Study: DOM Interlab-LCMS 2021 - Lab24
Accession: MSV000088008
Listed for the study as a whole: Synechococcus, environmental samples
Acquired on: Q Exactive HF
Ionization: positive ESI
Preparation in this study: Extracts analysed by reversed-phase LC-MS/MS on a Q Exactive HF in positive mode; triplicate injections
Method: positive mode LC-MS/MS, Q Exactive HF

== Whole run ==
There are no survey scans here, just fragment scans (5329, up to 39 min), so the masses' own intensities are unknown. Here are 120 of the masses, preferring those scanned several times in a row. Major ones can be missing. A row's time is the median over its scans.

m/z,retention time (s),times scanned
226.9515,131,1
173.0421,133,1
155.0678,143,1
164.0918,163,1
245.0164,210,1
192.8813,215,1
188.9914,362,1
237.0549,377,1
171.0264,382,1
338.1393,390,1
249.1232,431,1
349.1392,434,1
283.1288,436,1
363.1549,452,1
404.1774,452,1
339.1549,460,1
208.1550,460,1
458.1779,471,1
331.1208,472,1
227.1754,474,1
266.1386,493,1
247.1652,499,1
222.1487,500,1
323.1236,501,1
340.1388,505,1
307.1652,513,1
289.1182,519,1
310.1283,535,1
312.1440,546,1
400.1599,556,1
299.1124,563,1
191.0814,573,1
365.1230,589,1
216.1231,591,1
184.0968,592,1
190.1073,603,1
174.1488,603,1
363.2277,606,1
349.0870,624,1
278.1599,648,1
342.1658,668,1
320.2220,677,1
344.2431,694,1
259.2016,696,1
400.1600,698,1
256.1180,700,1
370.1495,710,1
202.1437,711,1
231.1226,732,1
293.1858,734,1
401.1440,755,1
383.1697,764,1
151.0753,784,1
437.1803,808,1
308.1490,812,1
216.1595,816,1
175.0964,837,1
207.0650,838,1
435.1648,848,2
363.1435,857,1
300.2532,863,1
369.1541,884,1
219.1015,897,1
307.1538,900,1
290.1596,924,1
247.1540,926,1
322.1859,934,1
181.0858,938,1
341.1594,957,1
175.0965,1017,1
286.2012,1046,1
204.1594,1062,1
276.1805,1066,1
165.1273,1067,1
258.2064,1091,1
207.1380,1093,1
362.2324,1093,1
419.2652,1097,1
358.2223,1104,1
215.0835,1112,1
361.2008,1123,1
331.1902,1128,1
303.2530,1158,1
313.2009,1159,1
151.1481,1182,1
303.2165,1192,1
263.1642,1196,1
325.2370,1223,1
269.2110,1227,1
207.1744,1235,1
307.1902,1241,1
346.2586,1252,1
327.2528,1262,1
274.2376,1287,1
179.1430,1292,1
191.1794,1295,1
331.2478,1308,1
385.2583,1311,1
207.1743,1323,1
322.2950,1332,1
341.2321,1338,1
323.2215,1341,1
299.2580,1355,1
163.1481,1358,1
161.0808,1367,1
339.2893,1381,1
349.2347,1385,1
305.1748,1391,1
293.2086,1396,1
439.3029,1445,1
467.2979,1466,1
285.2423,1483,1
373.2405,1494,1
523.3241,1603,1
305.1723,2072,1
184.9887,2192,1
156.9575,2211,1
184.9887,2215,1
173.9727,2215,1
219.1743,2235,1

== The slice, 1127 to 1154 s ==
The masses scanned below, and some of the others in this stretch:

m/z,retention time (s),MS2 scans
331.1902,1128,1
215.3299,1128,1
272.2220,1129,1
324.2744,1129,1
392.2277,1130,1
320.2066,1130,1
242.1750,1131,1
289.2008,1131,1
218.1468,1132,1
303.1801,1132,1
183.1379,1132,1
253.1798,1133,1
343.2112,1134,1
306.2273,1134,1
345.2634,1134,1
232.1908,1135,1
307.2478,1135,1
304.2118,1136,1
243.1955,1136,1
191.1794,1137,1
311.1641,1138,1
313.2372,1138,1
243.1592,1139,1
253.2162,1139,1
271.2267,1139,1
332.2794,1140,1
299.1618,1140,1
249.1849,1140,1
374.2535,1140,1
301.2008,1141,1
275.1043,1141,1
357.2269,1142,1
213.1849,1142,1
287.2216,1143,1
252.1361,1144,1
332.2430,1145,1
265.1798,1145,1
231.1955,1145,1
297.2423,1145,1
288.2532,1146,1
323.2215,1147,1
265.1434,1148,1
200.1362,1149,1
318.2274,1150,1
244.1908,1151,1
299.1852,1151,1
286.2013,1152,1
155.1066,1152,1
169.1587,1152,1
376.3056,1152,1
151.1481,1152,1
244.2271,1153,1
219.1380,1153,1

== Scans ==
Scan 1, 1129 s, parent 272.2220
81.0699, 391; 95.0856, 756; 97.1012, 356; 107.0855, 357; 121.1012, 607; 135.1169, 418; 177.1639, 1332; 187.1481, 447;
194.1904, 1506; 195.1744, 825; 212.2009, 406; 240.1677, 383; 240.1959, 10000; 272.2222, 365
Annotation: Ion formula C15H30NO3+; adduct and structure open. (p = 1.00).
Peaks:
m/z 95.0856 C7H11+
m/z 121.1012 C9H13+
m/z 135.1169 C10H15+
m/z 177.1639 C13H21+
m/z 187.1481 C14H19+
m/z 194.1904 C13H24N+
m/z 195.1744 C13H23O+
m/z 212.2009 C13H26NO+
m/z 240.1959 C14H26NO2+
m/z 272.2222 C15H30NO3+ (precursor)

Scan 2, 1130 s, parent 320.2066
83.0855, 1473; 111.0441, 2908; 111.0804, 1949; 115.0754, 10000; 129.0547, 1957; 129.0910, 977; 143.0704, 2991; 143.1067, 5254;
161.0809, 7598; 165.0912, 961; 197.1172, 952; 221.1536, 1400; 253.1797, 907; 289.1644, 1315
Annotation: Ion formula C15H30NO6+; adduct and structure open. (p = 1.00).
Peaks:
m/z 83.0855 C6H11+
m/z 111.0441 C6H7O2+
m/z 111.0804 C7H11O+
m/z 115.0754 C6H11O2+
m/z 129.0547 C6H9O3+
m/z 129.0910 C7H13O2+
m/z 143.0704 C7H11O3+
m/z 143.1067 C8H15O2+
m/z 161.0809 C7H13O4+
m/z 165.0912 C10H13O2+
m/z 221.1536 C14H21O2+
m/z 289.1644 C14H25O6+

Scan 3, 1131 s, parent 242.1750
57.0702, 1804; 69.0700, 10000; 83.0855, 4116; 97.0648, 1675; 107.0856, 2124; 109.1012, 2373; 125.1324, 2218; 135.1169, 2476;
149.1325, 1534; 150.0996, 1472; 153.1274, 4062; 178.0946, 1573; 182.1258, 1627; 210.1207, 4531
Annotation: Ion formula C13H24NO3+; adduct and structure open. (p = 0.99).
Peaks:
m/z 57.0702 C4H9+
m/z 69.0700 C5H9+
m/z 83.0855 C6H11+
m/z 97.0648 C6H9O+
m/z 107.0856 C8H11+
m/z 109.1012 C8H13+
m/z 125.1324 C9H17+
m/z 135.1169 C10H15+
m/z 149.1325 C11H17+
m/z 153.1274 C10H17O+

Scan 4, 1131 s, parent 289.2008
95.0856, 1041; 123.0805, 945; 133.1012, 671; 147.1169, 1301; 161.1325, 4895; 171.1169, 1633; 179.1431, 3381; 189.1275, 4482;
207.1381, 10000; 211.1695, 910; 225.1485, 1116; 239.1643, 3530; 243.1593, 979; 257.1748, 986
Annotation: Likely formula C15H28O5 ([M+H]+, ion C15H29O5+). (p = 0.99).
Peaks:
m/z 95.0856 C7H11+
m/z 123.0805 C8H11O+
m/z 133.1012 C10H13+
m/z 147.1169 C11H15+
m/z 161.1325 C12H17+
m/z 171.1169 C13H15+
m/z 179.1431 C12H19O+
m/z 189.1275 C13H17O+
m/z 207.1381 C13H19O2+
m/z 211.1695 C13H23O2+
m/z 225.1485 C13H21O3+
m/z 239.1643 C14H23O3+
m/z 243.1593 C13H23O4+
m/z 257.1748 C14H25O4+

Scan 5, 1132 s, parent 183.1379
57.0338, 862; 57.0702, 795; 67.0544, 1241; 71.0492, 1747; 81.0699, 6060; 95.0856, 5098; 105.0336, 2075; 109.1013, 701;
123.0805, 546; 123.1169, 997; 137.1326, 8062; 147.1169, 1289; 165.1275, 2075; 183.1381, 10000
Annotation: Ion formula C11H19O2+; adduct and structure open. May be an in-source fragment. (p = 1.00).
Peaks:
m/z 57.0338 C3H5O+
m/z 57.0702 C4H9+
m/z 67.0544 C5H7+
m/z 71.0492 C4H7O+
m/z 81.0699 C6H9+
m/z 95.0856 C7H11+
m/z 109.1013 C8H13+
m/z 123.0805 C8H11O+
m/z 123.1169 C9H15+
m/z 137.1326 C10H17+
m/z 147.1169 C11H15+
m/z 165.1275 C11H17O+
m/z 183.1381 C11H19O2+ (precursor)

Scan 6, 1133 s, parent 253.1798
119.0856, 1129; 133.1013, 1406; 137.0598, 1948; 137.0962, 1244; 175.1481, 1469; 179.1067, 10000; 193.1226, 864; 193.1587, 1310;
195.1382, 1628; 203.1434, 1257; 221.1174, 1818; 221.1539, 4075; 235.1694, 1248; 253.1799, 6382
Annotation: Ion formula C15H25O3+; adduct and structure open. (p = 1.00).
Peaks:
m/z 119.0856 C9H11+
m/z 133.1013 C10H13+
m/z 137.0598 C8H9O2+
m/z 137.0962 C9H13O+
m/z 175.1481 C13H19+
m/z 179.1067 C11H15O2+
m/z 193.1226 C12H17O2+
m/z 193.1587 C13H21O+
m/z 195.1382 C12H19O2+
m/z 203.1434 C14H19O+
m/z 221.1539 C14H21O2+
m/z 235.1694 C15H23O2+
m/z 253.1799 C15H25O3+ (precursor)

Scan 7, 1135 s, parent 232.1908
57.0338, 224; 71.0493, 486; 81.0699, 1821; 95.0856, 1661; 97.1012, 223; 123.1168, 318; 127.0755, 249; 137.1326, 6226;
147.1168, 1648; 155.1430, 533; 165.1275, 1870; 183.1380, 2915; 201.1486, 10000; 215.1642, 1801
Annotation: Ion formula C12H26NO3+; adduct and structure open. (p = 1.00). Likely class: Fatty Acyls.
Peaks:
m/z 71.0493 C4H7O+
m/z 81.0699 C6H9+
m/z 95.0856 C7H11+
m/z 137.1326 C10H17+
m/z 147.1168 C11H15+
m/z 155.1430 C10H19O+
m/z 165.1275 C11H17O+
m/z 183.1380 C11H19O2+
m/z 201.1486 C11H21O3+
m/z 215.1642 C12H23O3+

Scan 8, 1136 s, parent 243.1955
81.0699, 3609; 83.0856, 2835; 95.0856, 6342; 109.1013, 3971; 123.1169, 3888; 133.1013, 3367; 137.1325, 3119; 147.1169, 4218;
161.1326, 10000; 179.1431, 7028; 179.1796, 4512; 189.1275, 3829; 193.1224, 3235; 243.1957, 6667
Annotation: Likely formula C14H26O3 ([M+H]+, ion C14H27O3+). (p = 0.87).
Peaks:
m/z 81.0699 C6H9+
m/z 83.0856 C6H11+
m/z 95.0856 C7H11+
m/z 109.1013 C8H13+
m/z 123.1169 C9H15+
m/z 133.1013 C10H13+
m/z 137.1325 C10H17+
m/z 147.1169 C11H15+
m/z 161.1326 C12H17+
m/z 179.1431 C12H19O+
m/z 179.1796 C13H23+
m/z 243.1957 C14H27O3+ (precursor)

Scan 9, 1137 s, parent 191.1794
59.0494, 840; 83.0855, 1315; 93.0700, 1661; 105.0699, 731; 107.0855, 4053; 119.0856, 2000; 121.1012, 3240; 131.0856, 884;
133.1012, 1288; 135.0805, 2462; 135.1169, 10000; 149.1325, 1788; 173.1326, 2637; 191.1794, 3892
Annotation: Ion formula C14H23+; adduct and structure open. (p = 1.00).
Peaks:
m/z 83.0855 C6H11+
m/z 93.0700 C7H9+
m/z 105.0699 C8H9+
m/z 107.0855 C8H11+
m/z 119.0856 C9H11+
m/z 121.1012 C9H13+
m/z 133.1012 C10H13+
m/z 135.1169 C10H15+
m/z 149.1325 C11H17+
m/z 191.1794 C14H23+ (precursor)

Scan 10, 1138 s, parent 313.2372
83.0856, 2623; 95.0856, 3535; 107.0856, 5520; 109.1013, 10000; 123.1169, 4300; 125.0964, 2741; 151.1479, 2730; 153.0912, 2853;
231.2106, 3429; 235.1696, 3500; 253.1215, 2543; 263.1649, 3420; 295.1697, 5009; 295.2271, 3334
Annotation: Likely formula C18H32O4 ([M+H]+, ion C18H33O4+). (p = 0.77).
Peaks:
m/z 83.0856 C6H11+
m/z 95.0856 C7H11+
m/z 107.0856 C8H11+
m/z 109.1013 C8H13+
m/z 123.1169 C9H15+
m/z 125.0964 C8H13O+
m/z 151.1479 C11H19+
m/z 153.0912 C9H13O2+
m/z 231.2106 C17H27+
m/z 235.1696 C15H23O2+
m/z 295.2271 C18H31O3+

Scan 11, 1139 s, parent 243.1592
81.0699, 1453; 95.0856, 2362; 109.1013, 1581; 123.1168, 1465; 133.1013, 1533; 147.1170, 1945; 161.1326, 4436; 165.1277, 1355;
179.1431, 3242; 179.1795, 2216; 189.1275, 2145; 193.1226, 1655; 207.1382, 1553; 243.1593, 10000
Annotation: Likely formula C13H22O4 ([M+H]+, ion C13H23O4+). (p = 0.93).
Peaks:
m/z 81.0699 C6H9+
m/z 95.0856 C7H11+
m/z 109.1013 C8H13+
m/z 123.1168 C9H15+
m/z 133.1013 C10H13+
m/z 147.1170 C11H15+
m/z 161.1326 C12H17+
m/z 165.1277 C11H17O+
m/z 179.1431 C12H19O+
m/z 189.1275 C13H17O+
m/z 193.1226 C12H17O2+
m/z 207.1382 C13H19O2+
m/z 243.1593 C13H23O4+ (precursor)

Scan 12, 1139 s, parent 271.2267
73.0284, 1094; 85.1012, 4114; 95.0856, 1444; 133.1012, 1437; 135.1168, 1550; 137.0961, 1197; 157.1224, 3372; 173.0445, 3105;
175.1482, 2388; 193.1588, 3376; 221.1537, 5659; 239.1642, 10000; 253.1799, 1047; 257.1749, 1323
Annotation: Best ion formula, uncertain: C16H31O3+. This ion alone may not settle the call.

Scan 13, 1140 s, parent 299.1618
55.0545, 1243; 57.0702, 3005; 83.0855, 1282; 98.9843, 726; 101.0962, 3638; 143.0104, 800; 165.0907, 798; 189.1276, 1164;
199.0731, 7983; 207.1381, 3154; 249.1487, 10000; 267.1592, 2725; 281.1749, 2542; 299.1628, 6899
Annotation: Ion formula C12H28O6P+; adduct and structure open.

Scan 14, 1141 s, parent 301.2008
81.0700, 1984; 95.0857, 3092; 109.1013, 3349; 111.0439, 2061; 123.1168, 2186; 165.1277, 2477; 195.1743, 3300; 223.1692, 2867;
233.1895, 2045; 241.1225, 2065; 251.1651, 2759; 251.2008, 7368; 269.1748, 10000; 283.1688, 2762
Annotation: Best ion formula, uncertain: C16H29O5+. (p = 0.72).
Peaks:
m/z 81.0700 C6H9+
m/z 95.0857 C7H11+
m/z 109.1013 C8H13+
m/z 111.0439 C6H7O2+
m/z 123.1168 C9H15+
m/z 165.1277 C11H17O+
m/z 195.1743 C13H23O+
m/z 223.1692 C14H23O2+
m/z 251.1651 C15H23O3+
m/z 269.1748 C15H25O4+

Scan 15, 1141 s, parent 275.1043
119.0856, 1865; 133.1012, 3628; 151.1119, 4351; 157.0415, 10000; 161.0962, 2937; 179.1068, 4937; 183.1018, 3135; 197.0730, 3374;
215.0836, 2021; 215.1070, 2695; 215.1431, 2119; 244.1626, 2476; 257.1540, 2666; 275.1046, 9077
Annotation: Best ion formula, uncertain: C13H20ClO4+. The call may need more than this one scan. (p = 0.62).
Peaks:
m/z 119.0856 C9H11+
m/z 133.1012 C10H13+
m/z 151.1119 C10H15O+
m/z 157.0415 C8H10ClO+
m/z 161.0962 C11H13O+
m/z 179.1068 C11H15O2+
m/z 183.1018 C10H15O3+
m/z 197.0730 C11H14ClO+
m/z 215.0836 C11H16ClO2+
m/z 275.1046 C13H20ClO4+ (precursor)

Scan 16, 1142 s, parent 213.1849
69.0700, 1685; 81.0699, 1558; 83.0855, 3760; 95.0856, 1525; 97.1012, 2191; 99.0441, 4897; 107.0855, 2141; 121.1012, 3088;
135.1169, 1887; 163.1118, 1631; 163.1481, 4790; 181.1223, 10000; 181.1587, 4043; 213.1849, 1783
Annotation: Likely formula C13H24O2 ([M+H]+, ion C13H25O2+). (p = 0.85).
Peaks:
m/z 69.0700 C5H9+
m/z 81.0699 C6H9+
m/z 83.0855 C6H11+
m/z 95.0856 C7H11+
m/z 97.1012 C7H13+
m/z 99.0441 C5H7O2+
m/z 107.0855 C8H11+
m/z 135.1169 C10H15+
m/z 163.1481 C12H19+
m/z 181.1587 C12H21O+
m/z 213.1849 C13H25O2+ (precursor)

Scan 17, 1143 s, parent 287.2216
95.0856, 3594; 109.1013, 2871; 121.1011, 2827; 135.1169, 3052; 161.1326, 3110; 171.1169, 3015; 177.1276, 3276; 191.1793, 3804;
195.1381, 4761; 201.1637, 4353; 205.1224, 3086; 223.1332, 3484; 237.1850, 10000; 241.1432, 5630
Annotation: Best ion formula, uncertain: C16H31O4+. This ion alone may not settle the call. (p = 0.56).
Peaks:
m/z 95.0856 C7H11+
m/z 109.1013 C8H13+
m/z 121.1011 C9H13+
m/z 135.1169 C10H15+
m/z 171.1169 C13H15+
m/z 191.1793 C14H23+
m/z 201.1637 C15H21+
m/z 237.1850 C15H25O2+

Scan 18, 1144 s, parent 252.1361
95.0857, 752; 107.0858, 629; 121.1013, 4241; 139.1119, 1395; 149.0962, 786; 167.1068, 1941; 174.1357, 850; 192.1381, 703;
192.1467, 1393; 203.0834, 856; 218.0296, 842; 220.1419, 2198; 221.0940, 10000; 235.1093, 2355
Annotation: Mass differences fit NH3 to 235.1093, CH5N to 221.0940. Fragments with one fitting formula: 167.1068 C10H15O2+, 149.0962 C10H13O+, 139.1119 C9H15O+, 121.1013 C9H13+, 107.0858 C8H11+, 95.0857 C7H11+. Tentative formulas, best first: C10H23NO4P+, score 0.32. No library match.

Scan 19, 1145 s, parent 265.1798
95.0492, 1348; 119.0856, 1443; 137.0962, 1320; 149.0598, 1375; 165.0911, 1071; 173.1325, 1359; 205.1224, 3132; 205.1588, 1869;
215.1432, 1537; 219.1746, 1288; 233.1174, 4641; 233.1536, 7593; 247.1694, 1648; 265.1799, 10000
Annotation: Likely formula C16H24O3 ([M+H]+, ion C16H25O3+). (p = 0.85).
Peaks:
m/z 95.0492 C6H7O+
m/z 119.0856 C9H11+
m/z 137.0962 C9H13O+
m/z 149.0598 C9H9O2+
m/z 165.0911 C10H13O2+
m/z 173.1325 C13H17+
m/z 205.1224 C13H17O2+
m/z 205.1588 C14H21O+
m/z 215.1432 C15H19O+
m/z 219.1746 C15H23O+
m/z 233.1536 C15H21O2+
m/z 247.1694 C16H23O2+
m/z 265.1799 C16H25O3+ (precursor)

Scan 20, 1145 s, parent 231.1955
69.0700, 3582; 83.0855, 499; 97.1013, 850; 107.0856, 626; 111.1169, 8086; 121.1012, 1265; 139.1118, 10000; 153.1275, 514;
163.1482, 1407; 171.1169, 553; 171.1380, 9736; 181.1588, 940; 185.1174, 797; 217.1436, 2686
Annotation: Likely formula C13H26O3 ([M+H]+, ion C13H27O3+). (p = 0.97).
Peaks:
m/z 69.0700 C5H9+
m/z 83.0855 C6H11+
m/z 97.1013 C7H13+
m/z 107.0856 C8H11+
m/z 111.1169 C8H15+
m/z 121.1012 C9H13+
m/z 153.1275 C10H17O+
m/z 163.1482 C12H19+
m/z 171.1380 C10H19O2+
m/z 181.1588 C12H21O+

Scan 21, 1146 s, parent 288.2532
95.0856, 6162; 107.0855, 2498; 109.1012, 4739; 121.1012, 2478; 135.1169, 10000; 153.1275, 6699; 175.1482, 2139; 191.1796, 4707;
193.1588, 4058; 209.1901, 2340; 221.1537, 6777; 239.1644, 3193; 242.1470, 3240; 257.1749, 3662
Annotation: Likely formula C16H30O3 ([M+NH4]+, ion C16H34NO3+). (p = 0.86).
Peaks:
m/z 95.0856 C7H11+
m/z 107.0855 C8H11+
m/z 109.1012 C8H13+
m/z 121.1012 C9H13+
m/z 135.1169 C10H15+
m/z 153.1275 C10H17O+
m/z 175.1482 C13H19+
m/z 191.1796 C14H23+
m/z 193.1588 C13H21O+
m/z 209.1901 C14H25O+

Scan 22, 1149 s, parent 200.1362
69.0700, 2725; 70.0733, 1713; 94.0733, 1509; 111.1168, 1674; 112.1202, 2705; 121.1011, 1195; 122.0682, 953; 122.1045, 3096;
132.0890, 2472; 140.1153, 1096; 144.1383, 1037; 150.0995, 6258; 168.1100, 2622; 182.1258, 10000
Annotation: Ion formula C11H19O3+; adduct and structure open. What was isolated is the M+1 isotope of that ion.

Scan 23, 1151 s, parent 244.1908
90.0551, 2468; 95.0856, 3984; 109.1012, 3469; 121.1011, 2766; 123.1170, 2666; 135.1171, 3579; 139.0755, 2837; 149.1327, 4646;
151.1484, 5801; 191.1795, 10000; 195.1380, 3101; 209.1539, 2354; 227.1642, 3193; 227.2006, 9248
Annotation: Best ion formula, uncertain: C13H26NO3+. (p = 0.88).
Peaks:
m/z 95.0856 C7H11+
m/z 109.1012 C8H13+
m/z 121.1011 C9H13+
m/z 123.1170 C9H15+
m/z 135.1171 C10H15+
m/z 149.1327 C11H17+
m/z 151.1484 C11H19+
m/z 195.1380 C12H19O2+
m/z 209.1539 C13H21O2+
m/z 227.1642 C13H23O3+

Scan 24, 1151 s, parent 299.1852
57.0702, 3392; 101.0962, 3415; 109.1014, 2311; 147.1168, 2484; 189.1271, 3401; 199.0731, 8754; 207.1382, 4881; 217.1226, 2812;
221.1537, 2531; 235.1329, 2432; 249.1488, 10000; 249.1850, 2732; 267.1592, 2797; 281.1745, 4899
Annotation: Likely formula C16H26O5 ([M+H]+, ion C16H27O5+). (p = 0.85).
Peaks:
m/z 57.0702 C4H9+
m/z 101.0962 C6H13O+
m/z 109.1014 C8H13+
m/z 147.1168 C11H15+
m/z 189.1271 C13H17O+
m/z 207.1382 C13H19O2+
m/z 217.1226 C14H17O2+
m/z 221.1537 C14H21O2+
m/z 235.1329 C14H19O3+
m/z 249.1488 C15H21O3+
m/z 267.1592 C15H23O4+
m/z 281.1745 C16H25O4+

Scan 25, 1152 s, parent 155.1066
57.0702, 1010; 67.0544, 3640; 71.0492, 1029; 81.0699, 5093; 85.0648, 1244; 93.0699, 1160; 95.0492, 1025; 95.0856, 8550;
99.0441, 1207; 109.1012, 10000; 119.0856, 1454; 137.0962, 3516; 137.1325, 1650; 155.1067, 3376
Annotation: Ion formula C9H15O2+; adduct and structure open. (p = 1.00).
Peaks:
m/z 57.0702 C4H9+
m/z 67.0544 C5H7+
m/z 71.0492 C4H7O+
m/z 81.0699 C6H9+
m/z 85.0648 C5H9O+
m/z 93.0699 C7H9+
m/z 95.0492 C6H7O+
m/z 95.0856 C7H11+
m/z 99.0441 C5H7O2+
m/z 109.1012 C8H13+
m/z 119.0856 C9H11+
m/z 137.0962 C9H13O+
m/z 155.1067 C9H15O2+ (precursor)

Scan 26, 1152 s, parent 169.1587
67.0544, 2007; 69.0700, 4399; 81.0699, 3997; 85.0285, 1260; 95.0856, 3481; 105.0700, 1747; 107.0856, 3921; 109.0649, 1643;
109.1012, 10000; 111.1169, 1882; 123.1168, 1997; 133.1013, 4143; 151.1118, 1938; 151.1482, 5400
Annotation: Likely formula C11H20O ([M+H]+, ion C11H21O+). (p = 0.88).
Possible structures for C11H20O [M+H]+ (probability):
4,8-Dimethylnona-3,7-dien-2-ol, CC(C)=CCCC(C)=CC(C)O: 0.05
5,7-dimethylnon-5-en-2-one, CCC(C)C=C(C)CCC(C)=O: 0.05
6,8-dimethylnon-5-en-2-one, CC(=O)CCC=C(C)CC(C)C: 0.05
5-methyldec-5-en-2-one, CCCCC=C(C)CCC(C)=O: 0.05
not listed: 0.80
Peaks:
m/z 67.0544 C5H7+
m/z 69.0700 C5H9+
m/z 81.0699 C6H9+
m/z 95.0856 C7H11+
m/z 107.0856 C8H11+
m/z 109.1012 C8H13+
m/z 111.1169 C8H15+
m/z 123.1168 C9H15+
m/z 151.1482 C11H19+

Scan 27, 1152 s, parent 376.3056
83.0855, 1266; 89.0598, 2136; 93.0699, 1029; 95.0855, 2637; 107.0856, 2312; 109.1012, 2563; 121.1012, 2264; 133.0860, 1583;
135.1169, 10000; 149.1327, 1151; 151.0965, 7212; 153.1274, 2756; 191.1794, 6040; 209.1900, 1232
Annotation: Likely formula C20H38O5 ([M+NH4]+, ion C20H42NO5+). (p = 0.88).
Peaks:
m/z 83.0855 C6H11+
m/z 93.0699 C7H9+
m/z 95.0855 C7H11+
m/z 107.0856 C8H11+
m/z 109.1012 C8H13+
m/z 121.1012 C9H13+
m/z 135.1169 C10H15+
m/z 149.1327 C11H17+
m/z 151.0965 C6H15O4+
m/z 153.1274 C10H17O+
m/z 191.1794 C14H23+

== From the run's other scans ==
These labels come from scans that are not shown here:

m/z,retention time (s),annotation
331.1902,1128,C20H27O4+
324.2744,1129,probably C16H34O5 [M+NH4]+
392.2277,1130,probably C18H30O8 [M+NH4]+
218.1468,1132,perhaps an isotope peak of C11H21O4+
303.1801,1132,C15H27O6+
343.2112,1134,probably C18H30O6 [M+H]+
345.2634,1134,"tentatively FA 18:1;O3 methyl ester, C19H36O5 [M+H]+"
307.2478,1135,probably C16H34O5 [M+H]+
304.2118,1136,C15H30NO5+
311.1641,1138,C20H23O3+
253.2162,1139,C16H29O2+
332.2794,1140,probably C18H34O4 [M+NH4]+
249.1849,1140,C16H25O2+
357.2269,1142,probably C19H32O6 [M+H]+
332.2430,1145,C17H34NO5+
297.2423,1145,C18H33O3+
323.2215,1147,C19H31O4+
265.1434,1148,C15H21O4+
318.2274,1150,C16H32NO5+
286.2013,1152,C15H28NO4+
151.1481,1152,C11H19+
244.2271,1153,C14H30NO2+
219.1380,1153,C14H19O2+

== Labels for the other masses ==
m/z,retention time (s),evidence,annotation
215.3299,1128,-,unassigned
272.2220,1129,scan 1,C15H30NO3+
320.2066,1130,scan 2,C15H30NO6+
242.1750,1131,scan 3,C13H24NO3+
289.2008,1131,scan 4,probably C15H28O5 [M+H]+
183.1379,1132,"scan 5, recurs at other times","C11H19O2+ (perhaps background, or a peak's tail)"
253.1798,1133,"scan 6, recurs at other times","C15H25O3+ (perhaps background, or a peak's tail)"
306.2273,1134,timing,probably [M+NH4]+ of the molecule that gives 289.2008 (C15H28O5)
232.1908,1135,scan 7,C12H26NO3+
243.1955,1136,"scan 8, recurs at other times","probably C14H26O3 [M+H]+ (perhaps background, or a peak's tail)"
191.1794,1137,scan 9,C14H23+
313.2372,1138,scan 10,probably C18H32O4 [M+H]+
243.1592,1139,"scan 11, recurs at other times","probably C13H22O4 [M+H]+ (perhaps background, or a peak's tail)"
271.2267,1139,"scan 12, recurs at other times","tentatively C16H31O3+ (perhaps background, or a peak's tail)"
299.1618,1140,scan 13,probably C12H28O6P+
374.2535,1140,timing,probably [M+NH4]+ of the molecule that gives 357.2269 (C19H32O6)
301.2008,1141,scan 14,tentatively C16H29O5+
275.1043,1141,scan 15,tentatively C13H20ClO4+
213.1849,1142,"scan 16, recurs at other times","probably C13H24O2 [M+H]+ (perhaps background, or a peak's tail)"
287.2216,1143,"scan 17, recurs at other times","tentatively C16H31O4+ (perhaps background, or a peak's tail)"
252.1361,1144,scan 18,unassigned
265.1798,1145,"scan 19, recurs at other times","probably C16H24O3 [M+H]+ (perhaps background, or a peak's tail)"
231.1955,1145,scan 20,probably C13H26O3 [M+H]+
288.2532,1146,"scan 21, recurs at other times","probably C16H30O3 [M+NH4]+ (perhaps background, or a peak's tail)"
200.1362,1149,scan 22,perhaps an isotope peak of C11H19O3+
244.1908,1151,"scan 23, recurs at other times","tentatively C13H26NO3+ (perhaps background, or a peak's tail)"
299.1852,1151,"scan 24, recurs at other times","probably C16H26O5 [M+H]+ (perhaps background, or a peak's tail)"
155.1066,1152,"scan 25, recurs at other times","C9H15O2+ (perhaps background, or a peak's tail)"
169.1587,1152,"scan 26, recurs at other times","probably C11H20O [M+H]+ (perhaps background, or a peak's tail)"
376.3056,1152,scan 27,probably C20H38O5 [M+NH4]+

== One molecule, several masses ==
- At 1131 s, 2 masses probably come from one molecule, C15H28O5: 289.2008 [M+H]+ and 306.2273 [M+NH4]+.
- At 1142 s, 2 masses probably come from one molecule, C19H32O6: 357.2269 [M+H]+ and 374.2535 [M+NH4]+.